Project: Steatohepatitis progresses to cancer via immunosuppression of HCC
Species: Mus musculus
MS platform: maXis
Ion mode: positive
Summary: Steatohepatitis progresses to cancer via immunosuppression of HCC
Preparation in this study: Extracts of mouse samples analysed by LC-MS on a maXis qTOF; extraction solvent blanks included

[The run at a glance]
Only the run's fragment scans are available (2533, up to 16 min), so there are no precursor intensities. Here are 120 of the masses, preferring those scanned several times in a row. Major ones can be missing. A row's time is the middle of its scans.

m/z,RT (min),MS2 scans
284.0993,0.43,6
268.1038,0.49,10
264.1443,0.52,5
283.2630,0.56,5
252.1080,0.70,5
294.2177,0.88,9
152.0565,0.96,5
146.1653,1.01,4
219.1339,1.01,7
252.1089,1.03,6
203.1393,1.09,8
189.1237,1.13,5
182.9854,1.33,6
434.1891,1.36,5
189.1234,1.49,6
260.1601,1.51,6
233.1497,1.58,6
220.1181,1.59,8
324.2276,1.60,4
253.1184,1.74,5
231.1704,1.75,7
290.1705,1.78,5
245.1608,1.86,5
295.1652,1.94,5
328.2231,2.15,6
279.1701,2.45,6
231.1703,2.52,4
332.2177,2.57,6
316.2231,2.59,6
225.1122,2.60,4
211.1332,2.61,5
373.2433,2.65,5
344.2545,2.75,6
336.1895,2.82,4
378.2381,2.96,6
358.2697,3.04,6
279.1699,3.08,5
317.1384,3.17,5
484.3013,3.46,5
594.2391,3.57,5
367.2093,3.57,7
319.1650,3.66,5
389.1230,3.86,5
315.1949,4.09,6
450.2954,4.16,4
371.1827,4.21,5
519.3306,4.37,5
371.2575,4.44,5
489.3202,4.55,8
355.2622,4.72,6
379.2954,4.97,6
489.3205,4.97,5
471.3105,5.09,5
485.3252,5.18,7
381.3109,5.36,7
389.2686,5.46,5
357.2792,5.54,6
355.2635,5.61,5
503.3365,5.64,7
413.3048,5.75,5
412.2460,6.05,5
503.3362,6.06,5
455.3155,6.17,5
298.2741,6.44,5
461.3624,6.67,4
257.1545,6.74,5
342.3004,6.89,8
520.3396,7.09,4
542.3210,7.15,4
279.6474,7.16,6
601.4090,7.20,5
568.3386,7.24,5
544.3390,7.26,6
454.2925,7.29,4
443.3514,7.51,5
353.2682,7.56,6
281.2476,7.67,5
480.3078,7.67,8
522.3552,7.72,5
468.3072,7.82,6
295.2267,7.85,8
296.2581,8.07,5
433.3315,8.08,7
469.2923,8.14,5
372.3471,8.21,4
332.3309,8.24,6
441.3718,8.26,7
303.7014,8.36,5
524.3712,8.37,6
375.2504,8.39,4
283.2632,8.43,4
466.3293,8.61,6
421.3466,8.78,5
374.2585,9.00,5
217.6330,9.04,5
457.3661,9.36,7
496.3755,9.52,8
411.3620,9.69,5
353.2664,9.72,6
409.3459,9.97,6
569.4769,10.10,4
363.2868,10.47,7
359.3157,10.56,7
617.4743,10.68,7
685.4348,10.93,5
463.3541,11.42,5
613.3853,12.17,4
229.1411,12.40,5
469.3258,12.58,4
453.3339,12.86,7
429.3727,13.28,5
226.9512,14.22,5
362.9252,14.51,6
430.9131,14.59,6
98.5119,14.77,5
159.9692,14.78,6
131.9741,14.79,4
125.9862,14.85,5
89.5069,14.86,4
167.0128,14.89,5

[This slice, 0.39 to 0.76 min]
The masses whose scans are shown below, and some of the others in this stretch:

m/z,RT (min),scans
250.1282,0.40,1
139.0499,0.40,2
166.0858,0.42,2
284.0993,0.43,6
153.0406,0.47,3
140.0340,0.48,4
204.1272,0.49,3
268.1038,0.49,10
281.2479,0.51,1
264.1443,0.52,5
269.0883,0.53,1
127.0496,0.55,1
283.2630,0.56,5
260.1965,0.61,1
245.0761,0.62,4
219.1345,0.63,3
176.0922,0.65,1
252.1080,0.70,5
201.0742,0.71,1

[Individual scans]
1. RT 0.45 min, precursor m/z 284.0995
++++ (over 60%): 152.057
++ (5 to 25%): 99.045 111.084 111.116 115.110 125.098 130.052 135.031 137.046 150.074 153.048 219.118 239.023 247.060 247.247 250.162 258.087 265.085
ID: Ion C10H14N5O5+, likely [M+H]+ of C10H13N5O5; structure open. This scan alone may not settle the call. Confidence 0.76.
Fragment ions: 99.045 C5H7O2+ loss of C5H7N5O3; 135.031 C5H3N4O+ loss of C5H11NO4; 152.057 C5H6N5O+ loss of C5H8O4

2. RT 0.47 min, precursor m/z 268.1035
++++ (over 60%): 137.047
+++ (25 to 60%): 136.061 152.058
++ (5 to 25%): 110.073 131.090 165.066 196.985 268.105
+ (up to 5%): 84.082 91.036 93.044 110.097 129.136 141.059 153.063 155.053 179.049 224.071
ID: Likely Adenosine, Nc1ncnc2c1ncn2C1OC(CO)C(O)C1O (C10H13N5O4, [M+H]+). Confidence 0.79. Class: Purine nucleosides.
Fragment ions: 84.082 C5H10N+ loss of C5H4N4O4; 110.097 C7H12N+ loss of C3H2N4O4; 136.061 C5H6N5+ protonated adenine; 137.047 C5H5N4O+ loss of C5H9NO3; 152.058 C5H6N5O+ loss of C5H8O3; 165.066 C8H9N2O2+ loss of C2H5N3O2; 268.105 C10H14N5O4+ precursor
Structure candidates for C10H13N5O4 [M+H]+, most likely first: Adenosine, Nc1ncnc2c1ncn2C1OC(CO)C(O)C1O: 79%; not listed: 21%

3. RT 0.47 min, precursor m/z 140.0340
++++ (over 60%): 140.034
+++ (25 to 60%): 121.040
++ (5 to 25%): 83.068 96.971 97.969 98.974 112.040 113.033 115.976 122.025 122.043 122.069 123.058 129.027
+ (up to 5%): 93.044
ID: The ion is C6H6NO3+. This scan alone may not settle the call.

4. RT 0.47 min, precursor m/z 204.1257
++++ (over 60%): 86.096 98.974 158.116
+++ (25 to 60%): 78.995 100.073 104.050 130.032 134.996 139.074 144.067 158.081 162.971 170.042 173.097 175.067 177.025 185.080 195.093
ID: Fragments with one fitting formula: 86.096 C5H12N+. Possible markers: 86.096 (leucine or isoleucine immonium). No confident formula. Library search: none.

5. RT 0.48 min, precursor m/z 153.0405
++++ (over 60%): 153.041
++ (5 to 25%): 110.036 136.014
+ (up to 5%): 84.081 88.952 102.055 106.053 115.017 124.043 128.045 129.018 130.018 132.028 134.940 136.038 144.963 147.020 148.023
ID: Ion C5H5N4O2+, likely [M+H]+ of C5H4N4O2; structure open.

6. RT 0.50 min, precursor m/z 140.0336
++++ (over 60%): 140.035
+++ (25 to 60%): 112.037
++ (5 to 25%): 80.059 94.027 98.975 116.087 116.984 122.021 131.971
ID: The ion is C6H6NO3+.

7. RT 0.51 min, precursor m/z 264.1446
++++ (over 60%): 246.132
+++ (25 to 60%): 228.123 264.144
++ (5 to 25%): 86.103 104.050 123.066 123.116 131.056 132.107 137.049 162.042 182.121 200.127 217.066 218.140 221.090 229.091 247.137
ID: Best ion formula, uncertain: C11H22NO6+. Confidence 0.59.
Fragment ions: 104.050 C7H6N+; 123.066 C4H11O4+ loss of C7H11NO2; 123.116 C9H15+ loss of C2H7NO6; 200.127 C10H18NO3+ loss of CH2O2 + H2O; 218.140 C10H20NO4+ loss of CH2O2; 228.123 C11H18NO4+ loss of 2 H2O; 246.132 C11H20NO5+ loss of H2O; 264.144 C11H22NO6+ precursor

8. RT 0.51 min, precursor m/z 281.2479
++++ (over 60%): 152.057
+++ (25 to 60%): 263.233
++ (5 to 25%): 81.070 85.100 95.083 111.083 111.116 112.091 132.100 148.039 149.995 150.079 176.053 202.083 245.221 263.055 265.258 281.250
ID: Best ion formula, uncertain: C18H33O2+. Some main peaks are unassigned, so the spectrum may be mixed.

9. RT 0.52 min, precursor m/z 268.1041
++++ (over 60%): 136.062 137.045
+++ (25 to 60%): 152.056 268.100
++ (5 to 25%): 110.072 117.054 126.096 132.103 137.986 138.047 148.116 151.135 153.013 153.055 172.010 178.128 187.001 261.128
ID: Losses from the precursor: C5H8O4 to 136.062. Fragments with one fitting formula: 117.054 C5H9O3+. No confident formula. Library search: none.

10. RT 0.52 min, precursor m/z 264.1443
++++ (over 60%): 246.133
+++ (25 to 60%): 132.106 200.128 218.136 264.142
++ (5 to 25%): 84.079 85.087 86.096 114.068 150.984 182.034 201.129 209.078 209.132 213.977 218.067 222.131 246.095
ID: Best ion formula, uncertain: C11H22NO6+.

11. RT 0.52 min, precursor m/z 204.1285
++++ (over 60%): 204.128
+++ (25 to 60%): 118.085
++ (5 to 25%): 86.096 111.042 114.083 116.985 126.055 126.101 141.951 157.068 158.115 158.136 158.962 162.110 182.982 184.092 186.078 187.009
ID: No confident formula. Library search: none.

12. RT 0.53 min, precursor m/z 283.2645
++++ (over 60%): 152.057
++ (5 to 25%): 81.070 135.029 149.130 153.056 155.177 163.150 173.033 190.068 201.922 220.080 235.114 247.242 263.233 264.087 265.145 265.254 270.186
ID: Best ion formula, uncertain: C18H35O2+. This scan alone may not settle the call. Some main peaks are unassigned, so the spectrum may be mixed.

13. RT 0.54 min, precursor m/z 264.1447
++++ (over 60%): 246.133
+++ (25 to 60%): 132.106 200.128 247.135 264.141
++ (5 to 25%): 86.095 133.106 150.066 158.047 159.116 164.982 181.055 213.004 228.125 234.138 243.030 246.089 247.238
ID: The ion is C11H22NO6+. This scan alone may not settle the call.

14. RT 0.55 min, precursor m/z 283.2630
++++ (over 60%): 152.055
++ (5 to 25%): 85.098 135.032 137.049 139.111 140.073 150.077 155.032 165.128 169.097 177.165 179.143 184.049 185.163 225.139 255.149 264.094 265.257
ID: Best ion formula, uncertain: C18H35O2+. Some main peaks are unassigned, so the spectrum may be mixed.

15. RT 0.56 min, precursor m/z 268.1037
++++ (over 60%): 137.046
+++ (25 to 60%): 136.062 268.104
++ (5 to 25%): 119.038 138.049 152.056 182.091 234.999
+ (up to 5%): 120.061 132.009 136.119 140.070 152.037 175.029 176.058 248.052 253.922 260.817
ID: Likely Adenosine, Nc1ncnc2c1ncn2C1OC(CO)C(O)C1O (C10H13N5O4, [M+H]+). Confidence 0.79. Class: Purine nucleosides.
Fragment ions: 136.062 C5H6N5+ protonated adenine; 137.046 C5H5N4O+ loss of C5H9NO3; 140.070 C7H10NO2+ loss of C3H4N4O2; 152.056 C5H6N5O+ loss of C5H8O3; 182.091 C8H12N3O2+ loss of C2H2N2O2; 268.104 C10H14N5O4+ precursor
Structure candidates for C10H13N5O4 [M+H]+, most likely first: Adenosine, Nc1ncnc2c1ncn2C1OC(CO)C(O)C1O: 79%; not listed: 21%

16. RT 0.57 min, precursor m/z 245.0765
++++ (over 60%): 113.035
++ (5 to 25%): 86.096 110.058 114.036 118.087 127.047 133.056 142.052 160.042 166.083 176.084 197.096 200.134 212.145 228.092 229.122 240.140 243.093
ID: Best ion formula, uncertain: C9H13N2O6+. Confidence 0.68.
Fragment ions: 113.035 C4H5N2O2+ loss of C5H8O4

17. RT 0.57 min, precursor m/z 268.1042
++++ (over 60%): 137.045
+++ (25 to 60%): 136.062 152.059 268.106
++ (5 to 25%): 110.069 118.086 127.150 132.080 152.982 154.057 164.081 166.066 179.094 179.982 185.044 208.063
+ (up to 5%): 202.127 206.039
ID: Likely Adenosine, Nc1ncnc2c1ncn2C1OC(CO)C(O)C1O (C10H13N5O4, [M+H]+). Confidence 0.79. Class: Purine nucleosides.
Fragment ions: 136.062 C5H6N5+ protonated adenine; 137.045 C5H5N4O+ loss of C5H9NO3; 164.081 C8H10N3O+ loss of C2H4N2O3; 179.094 C8H11N4O+ loss of C2H3NO3; 268.106 C10H14N5O4+ precursor
Structure candidates for C10H13N5O4 [M+H]+, most likely first: Adenosine, Nc1ncnc2c1ncn2C1OC(CO)C(O)C1O: 79%; not listed: 21%

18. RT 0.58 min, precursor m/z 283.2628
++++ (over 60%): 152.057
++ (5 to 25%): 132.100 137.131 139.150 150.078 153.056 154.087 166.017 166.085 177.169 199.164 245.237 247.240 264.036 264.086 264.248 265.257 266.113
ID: Best ion formula, uncertain: C18H35O2+. Some main peaks are unassigned, so the spectrum may be mixed.

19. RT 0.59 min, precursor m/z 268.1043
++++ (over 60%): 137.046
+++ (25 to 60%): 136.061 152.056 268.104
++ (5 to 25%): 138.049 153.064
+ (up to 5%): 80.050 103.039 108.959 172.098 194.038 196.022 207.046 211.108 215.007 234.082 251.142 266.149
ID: Likely Adenosine, Nc1ncnc2c1ncn2C1OC(CO)C(O)C1O (C10H13N5O4, [M+H]+). Confidence 0.81. Class: Purine nucleosides.
Fragment ions: 103.039 C4H7O3+ loss of C6H7N5O; 137.046 C5H5N4O+ loss of C5H9NO3; 152.056 C5H6N5O+ loss of C5H8O3; 268.104 C10H14N5O4+ precursor
Structure candidates for C10H13N5O4 [M+H]+, most likely first: Adenosine, Nc1ncnc2c1ncn2C1OC(CO)C(O)C1O: 81%; not listed: 19%

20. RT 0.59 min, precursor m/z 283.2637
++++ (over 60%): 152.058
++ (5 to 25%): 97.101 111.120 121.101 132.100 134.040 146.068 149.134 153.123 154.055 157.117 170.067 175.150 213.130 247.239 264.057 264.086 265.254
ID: Best ion formula, uncertain: C18H35O2+. Some main peaks are unassigned, so the spectrum may be mixed.

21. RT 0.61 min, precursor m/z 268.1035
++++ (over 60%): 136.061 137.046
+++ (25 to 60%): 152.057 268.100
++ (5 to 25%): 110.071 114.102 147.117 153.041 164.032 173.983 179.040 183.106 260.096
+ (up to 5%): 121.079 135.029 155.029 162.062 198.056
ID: Likely Adenosine, Nc1ncnc2c1ncn2C1OC(CO)C(O)C1O (C10H13N5O4, [M+H]+). Confidence 0.81. Class: Purine nucleosides.
Fragment ions: 110.071 C5H8N3+ loss of C5H6N2O4; 135.029 C5H3N4O+ loss of C5H11NO3; 136.061 C5H6N5+ protonated adenine; 137.046 C5H5N4O+ loss of C5H9NO3; 152.057 C5H6N5O+ loss of C5H8O3; 153.041 C5H5N4O2+ loss of C5H9NO2
Structure candidates for C10H13N5O4 [M+H]+, most likely first: Adenosine, Nc1ncnc2c1ncn2C1OC(CO)C(O)C1O: 81%; not listed: 19%

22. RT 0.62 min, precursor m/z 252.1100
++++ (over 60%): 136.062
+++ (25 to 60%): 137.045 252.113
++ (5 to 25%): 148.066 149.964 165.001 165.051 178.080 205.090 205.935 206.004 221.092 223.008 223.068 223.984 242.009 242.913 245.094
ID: The ion is C10H14N5O3+. This scan alone may not settle the call.

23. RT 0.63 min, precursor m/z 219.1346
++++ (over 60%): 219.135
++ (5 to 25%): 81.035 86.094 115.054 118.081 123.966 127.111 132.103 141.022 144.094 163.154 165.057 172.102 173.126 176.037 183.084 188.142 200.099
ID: The ion is C9H19N2O4+. This scan alone may not settle the call.

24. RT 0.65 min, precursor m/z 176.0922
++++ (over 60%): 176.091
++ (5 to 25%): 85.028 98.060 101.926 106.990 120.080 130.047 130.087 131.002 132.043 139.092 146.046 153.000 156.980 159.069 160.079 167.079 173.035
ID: Best ion formula, uncertain: C7H14NO4+.

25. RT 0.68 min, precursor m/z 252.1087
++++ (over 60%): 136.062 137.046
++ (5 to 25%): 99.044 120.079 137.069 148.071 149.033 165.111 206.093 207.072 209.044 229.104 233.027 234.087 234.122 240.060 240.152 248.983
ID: Ion C10H14N5O3+, likely [M+H]+ of C10H13N5O3; structure open. Confidence 0.73.
Fragment ions: 99.044 C5H7O2+ loss of C5H7N5O; 136.062 C5H6N5+ loss of C5H8O3; 137.046 C5H5N4O+ loss of C5H9NO2; 148.071 C4H10N3O3+ loss of C6H4N2; 149.033 C7H5N2O2+ loss of C3H9N3O
Structure candidates for C10H13N5O3 [M+H]+, most likely first: cordycepin, Nc1ncnc2c1ncn2C1OC(CO)CC1O: 10%; Oxetanocin A, Nc1ncnc2c1ncn2C1OC(CO)C1CO: 4%; not listed: 86%

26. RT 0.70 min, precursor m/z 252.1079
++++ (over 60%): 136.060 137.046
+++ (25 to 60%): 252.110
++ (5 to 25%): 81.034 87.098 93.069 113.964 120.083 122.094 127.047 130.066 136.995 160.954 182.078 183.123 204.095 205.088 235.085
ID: Ion C10H14N5O3+, likely [M+H]+ of C10H13N5O3; structure open. This scan alone may not settle the call. Confidence 0.81.
Fragment ions: 81.034 C5H5O+ loss of C5H9N5O2; 93.069 C7H9+ loss of C3H5N5O3; 137.046 C5H5N4O+ loss of C5H9NO2; 235.085 C10H11N4O3+ loss of NH3; 252.110 C10H14N5O3+ precursor
Structure candidates for C10H13N5O3 [M+H]+, most likely first: cordycepin, Nc1ncnc2c1ncn2C1OC(CO)CC1O: 20%; Oxetanocin A, Nc1ncnc2c1ncn2C1OC(CO)C1CO: 3%; not listed: 77%

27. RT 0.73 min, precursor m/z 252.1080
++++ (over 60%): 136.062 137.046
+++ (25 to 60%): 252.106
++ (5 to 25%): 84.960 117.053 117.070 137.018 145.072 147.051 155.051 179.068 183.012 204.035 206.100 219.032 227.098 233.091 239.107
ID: Best ion formula, uncertain: C10H14N5O3+. Confidence 0.68.
Fragment ions: 136.062 C5H6N5+ loss of C5H8O3; 137.046 C5H5N4O+ loss of C5H9NO2; 145.072 C4H9N4O2+ loss of C6H5NO
Structure candidates for C10H13N5O3 [M+H]+, most likely first: cordycepin, Nc1ncnc2c1ncn2C1OC(CO)CC1O: 16%; 5'-deoxyadenosine, CC1OC(n2cnc3c(N)ncnc32)C(O)C1O: 4%; not listed: 80%

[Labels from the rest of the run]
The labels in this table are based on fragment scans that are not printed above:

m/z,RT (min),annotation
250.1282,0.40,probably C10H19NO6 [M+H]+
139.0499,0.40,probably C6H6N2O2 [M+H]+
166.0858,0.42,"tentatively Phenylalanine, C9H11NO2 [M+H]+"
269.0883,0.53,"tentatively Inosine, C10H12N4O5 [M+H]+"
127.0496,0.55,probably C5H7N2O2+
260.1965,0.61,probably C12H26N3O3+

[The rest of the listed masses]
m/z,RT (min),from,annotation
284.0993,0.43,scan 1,probably C10H13N5O5 [M+H]+
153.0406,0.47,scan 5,probably C5H4N4O2 [M+H]+
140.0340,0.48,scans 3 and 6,probably C6H6NO3+
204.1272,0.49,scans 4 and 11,unassigned
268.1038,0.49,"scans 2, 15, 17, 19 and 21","likely Adenosine, C10H13N5O4 [M+H]+"
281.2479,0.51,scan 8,tentatively C18H33O2+ (the spectrum may be mixed)
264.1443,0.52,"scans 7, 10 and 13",tentatively C11H22NO6+
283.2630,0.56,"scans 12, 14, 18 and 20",tentatively C18H35O2+ (the spectrum may be mixed)
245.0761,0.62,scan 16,tentatively C9H13N2O6+
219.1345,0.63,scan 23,probably C9H19N2O4+
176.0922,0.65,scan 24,tentatively C7H14NO4+
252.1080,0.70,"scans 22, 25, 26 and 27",probably C10H13N5O3 [M+H]+
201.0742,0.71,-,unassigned